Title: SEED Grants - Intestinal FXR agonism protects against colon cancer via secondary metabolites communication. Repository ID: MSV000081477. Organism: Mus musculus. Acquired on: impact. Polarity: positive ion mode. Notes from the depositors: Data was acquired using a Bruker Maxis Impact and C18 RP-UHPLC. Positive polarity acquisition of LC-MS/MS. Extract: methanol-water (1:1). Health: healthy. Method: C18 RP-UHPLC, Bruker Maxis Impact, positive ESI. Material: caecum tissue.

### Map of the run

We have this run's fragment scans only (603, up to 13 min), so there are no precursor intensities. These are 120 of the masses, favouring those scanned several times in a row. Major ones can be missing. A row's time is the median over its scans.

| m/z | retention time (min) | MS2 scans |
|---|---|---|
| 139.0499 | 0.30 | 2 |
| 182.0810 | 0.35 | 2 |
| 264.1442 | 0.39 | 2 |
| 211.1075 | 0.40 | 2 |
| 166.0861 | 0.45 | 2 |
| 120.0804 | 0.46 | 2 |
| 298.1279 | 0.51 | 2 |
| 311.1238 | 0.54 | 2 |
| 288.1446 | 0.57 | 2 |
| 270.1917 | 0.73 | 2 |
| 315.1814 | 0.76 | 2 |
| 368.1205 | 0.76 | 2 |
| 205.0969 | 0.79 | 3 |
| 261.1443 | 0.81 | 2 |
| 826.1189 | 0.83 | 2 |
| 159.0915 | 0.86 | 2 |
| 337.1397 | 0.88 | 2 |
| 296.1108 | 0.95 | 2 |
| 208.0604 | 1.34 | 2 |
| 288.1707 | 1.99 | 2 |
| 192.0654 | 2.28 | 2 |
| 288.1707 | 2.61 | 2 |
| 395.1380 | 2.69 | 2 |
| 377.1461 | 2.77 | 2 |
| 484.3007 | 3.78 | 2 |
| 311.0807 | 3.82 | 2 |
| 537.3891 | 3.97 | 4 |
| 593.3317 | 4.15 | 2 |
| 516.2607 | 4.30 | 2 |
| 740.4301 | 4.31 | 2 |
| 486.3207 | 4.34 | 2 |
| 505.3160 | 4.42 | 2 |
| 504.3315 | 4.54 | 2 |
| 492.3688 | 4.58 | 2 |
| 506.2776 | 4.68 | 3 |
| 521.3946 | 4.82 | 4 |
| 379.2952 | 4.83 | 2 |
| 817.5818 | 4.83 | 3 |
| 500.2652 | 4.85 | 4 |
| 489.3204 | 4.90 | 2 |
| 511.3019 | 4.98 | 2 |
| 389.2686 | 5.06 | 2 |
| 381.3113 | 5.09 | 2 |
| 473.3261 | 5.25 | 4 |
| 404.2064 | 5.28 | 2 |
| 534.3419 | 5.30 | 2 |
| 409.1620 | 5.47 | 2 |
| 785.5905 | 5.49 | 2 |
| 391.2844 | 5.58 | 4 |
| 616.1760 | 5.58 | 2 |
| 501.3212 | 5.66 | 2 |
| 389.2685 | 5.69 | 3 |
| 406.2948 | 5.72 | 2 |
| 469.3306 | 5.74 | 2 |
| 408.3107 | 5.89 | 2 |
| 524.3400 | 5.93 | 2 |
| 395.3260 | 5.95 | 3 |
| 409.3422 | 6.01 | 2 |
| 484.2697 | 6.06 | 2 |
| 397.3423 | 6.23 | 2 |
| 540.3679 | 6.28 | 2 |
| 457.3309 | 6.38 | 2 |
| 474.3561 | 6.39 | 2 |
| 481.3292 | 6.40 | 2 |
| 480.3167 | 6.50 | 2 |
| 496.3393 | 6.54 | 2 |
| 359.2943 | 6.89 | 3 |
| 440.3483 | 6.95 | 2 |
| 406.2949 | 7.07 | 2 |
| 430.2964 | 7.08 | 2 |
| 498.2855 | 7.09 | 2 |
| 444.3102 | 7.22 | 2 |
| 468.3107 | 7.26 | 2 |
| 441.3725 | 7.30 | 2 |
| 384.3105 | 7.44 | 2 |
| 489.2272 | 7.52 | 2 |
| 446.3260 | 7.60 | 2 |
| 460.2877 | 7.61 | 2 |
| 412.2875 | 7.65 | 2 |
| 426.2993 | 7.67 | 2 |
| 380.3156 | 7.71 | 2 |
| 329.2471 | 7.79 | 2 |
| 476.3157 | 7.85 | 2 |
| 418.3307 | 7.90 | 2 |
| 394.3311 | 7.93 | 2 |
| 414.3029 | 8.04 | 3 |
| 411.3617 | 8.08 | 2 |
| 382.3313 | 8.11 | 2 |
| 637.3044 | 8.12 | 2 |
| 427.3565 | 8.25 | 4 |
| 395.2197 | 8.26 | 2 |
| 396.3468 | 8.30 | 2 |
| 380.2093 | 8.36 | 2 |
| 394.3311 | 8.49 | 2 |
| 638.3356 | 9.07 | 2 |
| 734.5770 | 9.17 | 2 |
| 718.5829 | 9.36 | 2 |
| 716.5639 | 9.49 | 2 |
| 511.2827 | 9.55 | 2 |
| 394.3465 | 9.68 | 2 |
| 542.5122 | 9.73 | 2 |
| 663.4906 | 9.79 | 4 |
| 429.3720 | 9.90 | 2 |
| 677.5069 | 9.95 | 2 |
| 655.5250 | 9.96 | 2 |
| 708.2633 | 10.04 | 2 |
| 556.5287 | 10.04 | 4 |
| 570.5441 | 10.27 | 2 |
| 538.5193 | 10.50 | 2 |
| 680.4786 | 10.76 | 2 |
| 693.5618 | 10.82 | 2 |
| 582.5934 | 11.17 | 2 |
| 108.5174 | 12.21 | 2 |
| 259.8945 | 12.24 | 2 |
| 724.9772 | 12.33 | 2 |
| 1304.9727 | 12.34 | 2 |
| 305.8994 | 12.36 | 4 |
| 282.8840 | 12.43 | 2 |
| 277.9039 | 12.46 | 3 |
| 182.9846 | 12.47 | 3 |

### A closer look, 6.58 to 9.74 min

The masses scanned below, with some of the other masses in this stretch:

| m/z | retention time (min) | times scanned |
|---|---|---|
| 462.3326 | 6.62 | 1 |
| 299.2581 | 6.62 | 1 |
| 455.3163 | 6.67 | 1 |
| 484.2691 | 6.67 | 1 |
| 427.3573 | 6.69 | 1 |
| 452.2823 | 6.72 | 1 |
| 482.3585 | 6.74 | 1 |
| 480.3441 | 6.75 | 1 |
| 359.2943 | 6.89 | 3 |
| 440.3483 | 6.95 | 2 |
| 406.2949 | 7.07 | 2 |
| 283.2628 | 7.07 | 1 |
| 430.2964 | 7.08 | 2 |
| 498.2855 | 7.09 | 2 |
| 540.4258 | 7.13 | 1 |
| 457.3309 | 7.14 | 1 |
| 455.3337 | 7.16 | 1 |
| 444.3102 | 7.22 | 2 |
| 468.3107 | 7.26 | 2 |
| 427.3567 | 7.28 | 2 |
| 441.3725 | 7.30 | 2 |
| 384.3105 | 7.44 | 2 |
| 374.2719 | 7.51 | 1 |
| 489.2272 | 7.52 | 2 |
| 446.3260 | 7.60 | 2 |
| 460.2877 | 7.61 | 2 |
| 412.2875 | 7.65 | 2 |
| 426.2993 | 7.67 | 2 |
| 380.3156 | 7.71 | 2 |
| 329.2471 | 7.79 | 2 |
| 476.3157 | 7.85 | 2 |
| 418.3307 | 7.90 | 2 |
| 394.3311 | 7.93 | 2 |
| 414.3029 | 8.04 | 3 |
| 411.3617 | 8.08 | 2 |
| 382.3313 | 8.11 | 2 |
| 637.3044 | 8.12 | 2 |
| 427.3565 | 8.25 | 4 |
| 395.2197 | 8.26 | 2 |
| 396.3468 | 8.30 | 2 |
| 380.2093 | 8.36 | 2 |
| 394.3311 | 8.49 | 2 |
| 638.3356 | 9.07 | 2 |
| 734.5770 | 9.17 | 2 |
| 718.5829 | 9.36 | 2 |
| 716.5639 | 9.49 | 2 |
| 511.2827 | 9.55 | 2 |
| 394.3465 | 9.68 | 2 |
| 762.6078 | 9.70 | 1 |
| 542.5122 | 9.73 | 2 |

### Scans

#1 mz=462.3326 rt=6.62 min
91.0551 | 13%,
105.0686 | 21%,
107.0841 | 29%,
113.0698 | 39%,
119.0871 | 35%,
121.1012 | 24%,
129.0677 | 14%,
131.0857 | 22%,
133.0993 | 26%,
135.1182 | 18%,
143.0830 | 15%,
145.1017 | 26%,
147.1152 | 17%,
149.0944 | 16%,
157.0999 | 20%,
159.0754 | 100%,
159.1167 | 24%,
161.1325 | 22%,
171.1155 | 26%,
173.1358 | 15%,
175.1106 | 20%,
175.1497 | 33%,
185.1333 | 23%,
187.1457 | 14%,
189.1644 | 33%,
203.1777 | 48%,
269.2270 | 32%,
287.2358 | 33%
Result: Ion C26H44N3O4+, likely [M+H]+ of C26H43N3O4; structure open. A better scan would help confirm this.
Annotated peaks:
- m/z 105.0686 C8H9+
- m/z 113.0698 C5H9N2O+
- m/z 121.1012 C9H13+
- m/z 131.0857 C10H11+
- m/z 145.1017 C11H13+
- m/z 149.0944 C8H11N3+•
- m/z 157.0999 C12H13+
- m/z 159.0754 C6H11N2O3+
- m/z 159.1167 C12H15+
- m/z 161.1325 C12H17+
- m/z 171.1155 C13H15+
- m/z 175.1106 C12H15O+
- m/z 287.2358 C20H31O+

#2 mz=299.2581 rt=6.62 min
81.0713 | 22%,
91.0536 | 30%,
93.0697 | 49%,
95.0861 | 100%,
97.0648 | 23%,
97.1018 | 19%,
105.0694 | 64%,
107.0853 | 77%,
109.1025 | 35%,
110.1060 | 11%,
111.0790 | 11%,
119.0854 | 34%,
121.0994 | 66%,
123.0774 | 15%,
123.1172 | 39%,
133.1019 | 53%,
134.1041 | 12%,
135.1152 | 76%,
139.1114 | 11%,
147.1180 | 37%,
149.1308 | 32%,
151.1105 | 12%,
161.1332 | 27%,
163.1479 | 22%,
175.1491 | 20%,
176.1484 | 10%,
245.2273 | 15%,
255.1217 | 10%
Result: Tentatively 10-Oxooctadecanoic acid, CCCCCCCCC(=O)CCCCCCCCC(=O)O (C18H34O3, [M+H]+). Likely class: Fatty Acyls. A better scan would help confirm this.
Annotated peaks:
- m/z 91.0536 C7H7+
- m/z 93.0697 C7H9+
- m/z 95.0861 C7H11+
- m/z 97.0648 C6H9O+
- m/z 97.1018 C7H13+
- m/z 105.0694 C8H9+
- m/z 107.0853 C8H11+
- m/z 119.0854 C9H11+
- m/z 123.1172 C9H15+
- m/z 139.1114 C9H15O+
- m/z 151.1105 C10H15O+
- m/z 163.1479 C12H19+
Possible structures for C18H34O3 [M+H]+ (probability):
- 0.59 10-Oxooctadecanoic acid, CCCCCCCCC(=O)CCCCCCCCC(=O)O
- 0.41 something else

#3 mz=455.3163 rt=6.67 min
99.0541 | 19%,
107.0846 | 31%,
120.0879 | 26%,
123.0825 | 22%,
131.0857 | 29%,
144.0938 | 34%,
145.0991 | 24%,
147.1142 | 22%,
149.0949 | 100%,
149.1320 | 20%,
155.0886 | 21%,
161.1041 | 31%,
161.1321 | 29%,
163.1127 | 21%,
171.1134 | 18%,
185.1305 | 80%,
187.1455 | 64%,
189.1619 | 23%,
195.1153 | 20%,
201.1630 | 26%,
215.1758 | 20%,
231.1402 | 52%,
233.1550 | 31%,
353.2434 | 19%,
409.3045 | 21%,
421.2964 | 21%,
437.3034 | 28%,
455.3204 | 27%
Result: Ion formula C29H43O4+; adduct and structure open. A better scan would help confirm this.

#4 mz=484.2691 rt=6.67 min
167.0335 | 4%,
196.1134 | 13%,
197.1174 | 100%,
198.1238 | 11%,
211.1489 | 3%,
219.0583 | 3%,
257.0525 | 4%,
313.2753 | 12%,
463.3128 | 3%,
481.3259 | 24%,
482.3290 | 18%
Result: Tentative composition C28H38NO6+.
Annotated peaks:
- m/z 197.1174 C11H17O3+
- m/z 313.2753 C22H35N+•

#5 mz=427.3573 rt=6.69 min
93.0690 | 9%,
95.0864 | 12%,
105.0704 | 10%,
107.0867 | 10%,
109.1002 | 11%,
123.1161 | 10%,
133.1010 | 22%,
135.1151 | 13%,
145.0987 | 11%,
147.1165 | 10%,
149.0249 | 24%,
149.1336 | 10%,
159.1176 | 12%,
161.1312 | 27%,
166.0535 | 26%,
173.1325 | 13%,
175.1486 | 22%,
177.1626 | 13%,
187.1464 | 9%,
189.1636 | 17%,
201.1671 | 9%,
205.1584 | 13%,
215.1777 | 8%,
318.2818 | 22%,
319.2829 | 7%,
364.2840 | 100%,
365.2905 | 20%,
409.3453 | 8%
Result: Tentative composition C29H47O2+. A better scan would help confirm this. Much of the strong signal is not assigned to this ion.

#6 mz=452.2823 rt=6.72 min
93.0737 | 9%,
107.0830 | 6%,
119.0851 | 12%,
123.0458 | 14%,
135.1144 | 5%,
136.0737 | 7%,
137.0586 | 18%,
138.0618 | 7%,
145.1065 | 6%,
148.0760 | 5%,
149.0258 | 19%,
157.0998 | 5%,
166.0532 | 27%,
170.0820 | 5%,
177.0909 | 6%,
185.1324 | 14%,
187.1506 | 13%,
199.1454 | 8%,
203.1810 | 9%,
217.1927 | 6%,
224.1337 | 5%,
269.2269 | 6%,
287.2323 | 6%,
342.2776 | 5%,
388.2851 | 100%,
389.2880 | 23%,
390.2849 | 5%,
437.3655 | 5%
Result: Tentative composition C25H42NO4S+.

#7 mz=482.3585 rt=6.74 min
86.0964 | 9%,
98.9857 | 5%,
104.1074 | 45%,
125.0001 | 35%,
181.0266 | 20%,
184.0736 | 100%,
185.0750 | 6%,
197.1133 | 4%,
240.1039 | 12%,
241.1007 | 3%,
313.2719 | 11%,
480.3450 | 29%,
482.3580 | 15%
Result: Probably LPC O-16:0, C24H52NO6P, as [M+H]+.
Annotated peaks:
- m/z 86.0964 C5H12N+
- m/z 104.1074 C5H14NO+
- m/z 125.0001 C2H6O4P+
- m/z 184.0736 C5H15NO4P+
- m/z 313.2719 C19H37O3+
- m/z 482.3580 C24H53NO6P+ precursor

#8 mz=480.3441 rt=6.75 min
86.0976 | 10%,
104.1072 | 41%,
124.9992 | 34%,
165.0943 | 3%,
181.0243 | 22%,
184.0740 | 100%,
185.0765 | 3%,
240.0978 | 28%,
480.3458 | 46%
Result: Ion formula C24H51NO6P+; adduct and structure open. A better scan would help confirm this.

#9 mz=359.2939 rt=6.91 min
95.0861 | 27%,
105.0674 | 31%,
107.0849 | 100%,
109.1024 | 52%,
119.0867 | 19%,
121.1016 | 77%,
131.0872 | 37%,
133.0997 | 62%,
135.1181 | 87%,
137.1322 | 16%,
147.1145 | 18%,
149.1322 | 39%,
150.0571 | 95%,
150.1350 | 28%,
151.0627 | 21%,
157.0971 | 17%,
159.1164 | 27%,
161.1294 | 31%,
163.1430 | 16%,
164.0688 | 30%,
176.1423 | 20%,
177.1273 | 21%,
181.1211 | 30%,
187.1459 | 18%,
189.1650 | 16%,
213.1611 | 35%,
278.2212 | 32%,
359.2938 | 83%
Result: Ion formula C24H39O2+; adduct and structure open.

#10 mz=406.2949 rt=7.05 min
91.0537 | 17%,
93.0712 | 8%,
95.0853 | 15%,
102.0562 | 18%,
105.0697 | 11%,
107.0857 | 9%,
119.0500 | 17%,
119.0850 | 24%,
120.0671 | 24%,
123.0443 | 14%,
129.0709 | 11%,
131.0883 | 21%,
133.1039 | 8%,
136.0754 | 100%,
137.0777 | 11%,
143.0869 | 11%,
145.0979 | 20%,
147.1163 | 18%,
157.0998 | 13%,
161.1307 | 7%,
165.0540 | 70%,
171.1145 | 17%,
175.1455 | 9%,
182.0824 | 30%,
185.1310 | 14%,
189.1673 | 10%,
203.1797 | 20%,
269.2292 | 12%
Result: [M+H]+ of C24H39NO4; a weak lead is Tyr-C15:0, CCCCCCCCCCCCCCC(=O)NC(Cc1ccc(O)cc1)C(=O)O or something close to it. A better scan would help confirm this.
Annotated peaks:
- m/z 91.0537 C7H7+
- m/z 95.0853 C7H11+
- m/z 105.0697 C8H9+
- m/z 107.0857 C8H11+
- m/z 119.0850 C9H11+
- m/z 123.0443 C7H7O2+
- m/z 136.0754 C8H10NO+
- m/z 147.1163 C11H15+
- m/z 157.0998 C12H13+
- m/z 165.0540 C9H9O3+
- m/z 185.1310 C14H17+
- m/z 203.1797 C15H23+
Possible structures for C24H39NO4 [M+H]+ (probability):
- 0.18 Tyr-C15:0, CCCCCCCCCCCCCCC(=O)NC(Cc1ccc(O)cc1)C(=O)O
- 0.06 methyl 3-(4-hydroxyphenyl)-2-(tetradecanoylamino)propanoate, CCCCCCCCCCCCCC(=O)NC(Cc1ccc(O)cc1)C(=O)OC
- 0.76 something else

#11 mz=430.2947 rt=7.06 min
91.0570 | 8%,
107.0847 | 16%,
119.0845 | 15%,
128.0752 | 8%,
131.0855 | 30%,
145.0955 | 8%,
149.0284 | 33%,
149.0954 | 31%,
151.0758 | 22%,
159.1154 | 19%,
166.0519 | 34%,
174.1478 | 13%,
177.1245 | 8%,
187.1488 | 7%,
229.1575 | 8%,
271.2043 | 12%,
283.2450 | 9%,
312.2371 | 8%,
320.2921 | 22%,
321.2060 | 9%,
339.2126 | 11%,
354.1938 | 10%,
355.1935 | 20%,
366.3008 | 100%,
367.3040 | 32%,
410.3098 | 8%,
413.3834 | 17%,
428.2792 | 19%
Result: Tentative composition C26H40NO4+.

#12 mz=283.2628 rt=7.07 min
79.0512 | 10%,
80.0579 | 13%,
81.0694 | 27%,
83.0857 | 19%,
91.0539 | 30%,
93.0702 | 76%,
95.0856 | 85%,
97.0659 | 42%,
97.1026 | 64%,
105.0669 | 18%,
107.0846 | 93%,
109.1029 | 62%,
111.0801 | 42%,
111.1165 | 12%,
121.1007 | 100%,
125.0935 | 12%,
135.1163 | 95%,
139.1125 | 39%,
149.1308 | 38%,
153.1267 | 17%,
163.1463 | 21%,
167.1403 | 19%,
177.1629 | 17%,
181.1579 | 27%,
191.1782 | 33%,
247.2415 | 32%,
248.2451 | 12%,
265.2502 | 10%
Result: Ion C18H35O2+, likely [M+H]+ of C18H34O2; structure open. Likely class: Fatty Acyls.
Annotated peaks:
- m/z 81.0694 C6H9+
- m/z 83.0857 C6H11+
- m/z 91.0539 C7H7+
- m/z 93.0702 C7H9+
- m/z 95.0856 C7H11+
- m/z 107.0846 C8H11+
- m/z 111.0801 C7H11O+
- m/z 111.1165 C8H15+
- m/z 121.1007 C9H13+
- m/z 135.1163 C10H15+
- m/z 153.1267 C10H17O+
- m/z 181.1579 C12H21O+
- m/z 247.2415 C18H31+

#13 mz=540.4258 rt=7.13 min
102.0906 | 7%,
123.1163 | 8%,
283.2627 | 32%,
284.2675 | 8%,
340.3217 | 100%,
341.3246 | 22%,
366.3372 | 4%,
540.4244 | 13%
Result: Ion formula C31H58NO6+; adduct and structure open.

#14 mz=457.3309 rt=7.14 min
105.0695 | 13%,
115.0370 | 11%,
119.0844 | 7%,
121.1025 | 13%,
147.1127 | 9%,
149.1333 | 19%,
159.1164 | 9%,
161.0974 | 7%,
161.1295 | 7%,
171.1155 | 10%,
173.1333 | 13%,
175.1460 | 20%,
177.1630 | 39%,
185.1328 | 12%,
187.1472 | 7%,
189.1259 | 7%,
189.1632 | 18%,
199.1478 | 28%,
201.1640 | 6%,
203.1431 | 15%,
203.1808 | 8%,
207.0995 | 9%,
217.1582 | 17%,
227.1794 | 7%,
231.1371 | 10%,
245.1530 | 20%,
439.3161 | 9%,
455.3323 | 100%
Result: Tentative composition C29H45O4+.

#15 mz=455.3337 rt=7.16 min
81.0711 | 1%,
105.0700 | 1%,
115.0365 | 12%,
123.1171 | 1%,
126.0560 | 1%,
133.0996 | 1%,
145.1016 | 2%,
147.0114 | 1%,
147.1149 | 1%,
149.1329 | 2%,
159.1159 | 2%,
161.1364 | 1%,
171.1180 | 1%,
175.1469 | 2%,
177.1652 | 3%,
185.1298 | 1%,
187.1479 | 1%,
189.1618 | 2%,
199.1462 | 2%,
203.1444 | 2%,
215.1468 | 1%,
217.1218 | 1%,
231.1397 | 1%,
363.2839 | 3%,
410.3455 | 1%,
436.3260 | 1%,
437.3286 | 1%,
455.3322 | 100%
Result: Tentative composition C24H48NaO6+.
Annotated peaks:
- m/z 105.0700 C8H9+
- m/z 115.0365 C3H8NaO3+
- m/z 123.1171 C9H15+
- m/z 145.1016 C11H13+
- m/z 149.1329 C11H17+
- m/z 159.1159 C12H15+
- m/z 175.1469 C13H19+
- m/z 187.1479 C14H19+
- m/z 455.3322 C24H48NaO6+ precursor

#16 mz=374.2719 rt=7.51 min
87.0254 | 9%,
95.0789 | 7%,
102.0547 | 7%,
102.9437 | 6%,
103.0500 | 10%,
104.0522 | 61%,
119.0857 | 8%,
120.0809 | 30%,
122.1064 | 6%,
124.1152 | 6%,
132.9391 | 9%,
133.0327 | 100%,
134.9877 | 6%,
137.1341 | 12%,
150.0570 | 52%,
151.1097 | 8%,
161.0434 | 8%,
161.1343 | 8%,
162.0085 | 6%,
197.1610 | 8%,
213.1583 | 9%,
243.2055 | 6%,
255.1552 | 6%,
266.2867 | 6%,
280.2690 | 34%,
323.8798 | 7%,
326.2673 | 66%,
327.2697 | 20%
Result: Ion C20H40NO3S+, likely [M+H]+ of C20H39NO3S; structure open. Likely class: Carboxylic acids and derivatives.
Annotated peaks:
- m/z 87.0254 C4H7S+
- m/z 102.0547 C4H8NO2+
- m/z 104.0522 C4H10NS+
- m/z 119.0857 C9H11+
- m/z 120.0809 C8H10N+
- m/z 150.0570 C5H12NO2S+
- m/z 326.2673 C19H36NO3+

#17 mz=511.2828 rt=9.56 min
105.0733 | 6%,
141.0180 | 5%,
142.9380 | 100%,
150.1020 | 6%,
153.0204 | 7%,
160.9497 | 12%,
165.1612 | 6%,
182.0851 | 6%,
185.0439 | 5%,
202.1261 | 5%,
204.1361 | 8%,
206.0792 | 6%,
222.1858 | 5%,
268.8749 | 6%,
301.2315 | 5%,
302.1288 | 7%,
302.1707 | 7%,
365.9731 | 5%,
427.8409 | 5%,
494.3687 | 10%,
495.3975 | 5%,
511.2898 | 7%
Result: Small ions: 150.1020 C8H12N3+, 141.0180 C6H5O4+.

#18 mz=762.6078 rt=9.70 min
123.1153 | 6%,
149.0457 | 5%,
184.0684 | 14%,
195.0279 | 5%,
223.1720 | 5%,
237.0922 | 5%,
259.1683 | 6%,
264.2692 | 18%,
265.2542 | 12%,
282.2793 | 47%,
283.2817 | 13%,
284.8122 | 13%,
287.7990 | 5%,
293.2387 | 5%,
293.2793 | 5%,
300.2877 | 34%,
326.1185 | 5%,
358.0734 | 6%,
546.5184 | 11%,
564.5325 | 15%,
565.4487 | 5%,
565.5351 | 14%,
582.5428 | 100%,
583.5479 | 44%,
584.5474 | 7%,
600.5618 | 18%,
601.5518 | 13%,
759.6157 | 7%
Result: Ion C42H84NO10+, likely [M+H]+ of C42H83NO10; structure open.

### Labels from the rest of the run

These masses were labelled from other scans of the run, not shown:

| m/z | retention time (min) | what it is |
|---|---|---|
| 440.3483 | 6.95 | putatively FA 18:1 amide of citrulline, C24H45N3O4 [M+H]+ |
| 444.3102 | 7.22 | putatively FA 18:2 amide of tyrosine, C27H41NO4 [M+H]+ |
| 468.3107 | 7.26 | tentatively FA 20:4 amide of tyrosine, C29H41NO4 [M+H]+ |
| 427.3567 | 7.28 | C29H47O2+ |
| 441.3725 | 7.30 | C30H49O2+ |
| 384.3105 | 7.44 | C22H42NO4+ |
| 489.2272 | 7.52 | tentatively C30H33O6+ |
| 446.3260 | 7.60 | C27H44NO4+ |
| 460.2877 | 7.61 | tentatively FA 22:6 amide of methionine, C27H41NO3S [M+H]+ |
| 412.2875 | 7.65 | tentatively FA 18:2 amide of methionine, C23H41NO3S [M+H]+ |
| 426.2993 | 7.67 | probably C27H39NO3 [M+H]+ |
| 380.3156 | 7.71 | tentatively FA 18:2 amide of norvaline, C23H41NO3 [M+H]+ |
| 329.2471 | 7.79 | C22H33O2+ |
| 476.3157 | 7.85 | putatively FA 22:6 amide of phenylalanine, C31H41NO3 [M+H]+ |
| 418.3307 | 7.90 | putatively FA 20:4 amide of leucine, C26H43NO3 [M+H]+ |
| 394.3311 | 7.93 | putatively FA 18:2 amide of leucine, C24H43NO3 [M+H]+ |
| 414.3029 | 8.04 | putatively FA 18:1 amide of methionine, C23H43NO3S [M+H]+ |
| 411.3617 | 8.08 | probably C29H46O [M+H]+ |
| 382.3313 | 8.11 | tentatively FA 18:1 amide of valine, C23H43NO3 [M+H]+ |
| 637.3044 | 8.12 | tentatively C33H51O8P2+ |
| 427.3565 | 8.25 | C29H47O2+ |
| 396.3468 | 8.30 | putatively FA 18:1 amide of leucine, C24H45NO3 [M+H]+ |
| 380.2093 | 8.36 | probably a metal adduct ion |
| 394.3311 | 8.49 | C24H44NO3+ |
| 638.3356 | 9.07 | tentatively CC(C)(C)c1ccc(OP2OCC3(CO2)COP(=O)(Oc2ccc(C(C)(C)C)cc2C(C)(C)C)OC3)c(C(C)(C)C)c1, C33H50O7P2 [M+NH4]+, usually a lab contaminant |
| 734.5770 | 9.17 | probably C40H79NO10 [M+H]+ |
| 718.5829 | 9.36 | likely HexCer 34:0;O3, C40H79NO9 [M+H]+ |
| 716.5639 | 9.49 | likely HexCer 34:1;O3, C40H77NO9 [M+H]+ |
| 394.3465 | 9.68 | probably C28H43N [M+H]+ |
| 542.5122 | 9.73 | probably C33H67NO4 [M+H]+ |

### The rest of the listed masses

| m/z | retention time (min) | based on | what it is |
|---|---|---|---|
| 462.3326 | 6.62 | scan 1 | probably C26H43N3O4 [M+H]+ |
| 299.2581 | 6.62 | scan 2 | tentatively 10-Oxooctadecanoic acid, C18H34O3 [M+H]+ |
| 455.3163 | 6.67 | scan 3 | probably C29H43O4+ |
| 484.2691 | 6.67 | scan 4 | tentatively C28H38NO6+ |
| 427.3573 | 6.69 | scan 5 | tentatively C29H47O2+ (the spectrum may be mixed) |
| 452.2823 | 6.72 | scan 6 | tentatively C25H42NO4S+ |
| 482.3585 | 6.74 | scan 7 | likely LPC O-16:0, C24H52NO6P [M+H]+ |
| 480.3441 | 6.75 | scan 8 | probably C24H51NO6P+ |
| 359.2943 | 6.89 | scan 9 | probably C24H39O2+ |
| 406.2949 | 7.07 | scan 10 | tentatively Tyr-C15:0 or an isomer, C24H39NO4 [M+H]+ |
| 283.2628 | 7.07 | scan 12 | probably C18H34O2 [M+H]+ |
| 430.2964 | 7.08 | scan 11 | tentatively C26H40NO4+ |
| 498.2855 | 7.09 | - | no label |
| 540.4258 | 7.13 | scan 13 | probably C31H58NO6+ |
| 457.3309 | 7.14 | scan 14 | tentatively C29H45O4+ |
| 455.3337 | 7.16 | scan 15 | tentatively C24H48NaO6+ |
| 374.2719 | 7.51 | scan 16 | probably C20H39NO3S [M+H]+ |
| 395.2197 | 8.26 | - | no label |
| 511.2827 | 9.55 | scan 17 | no label |
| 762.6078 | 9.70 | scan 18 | probably C42H83NO10 [M+H]+ |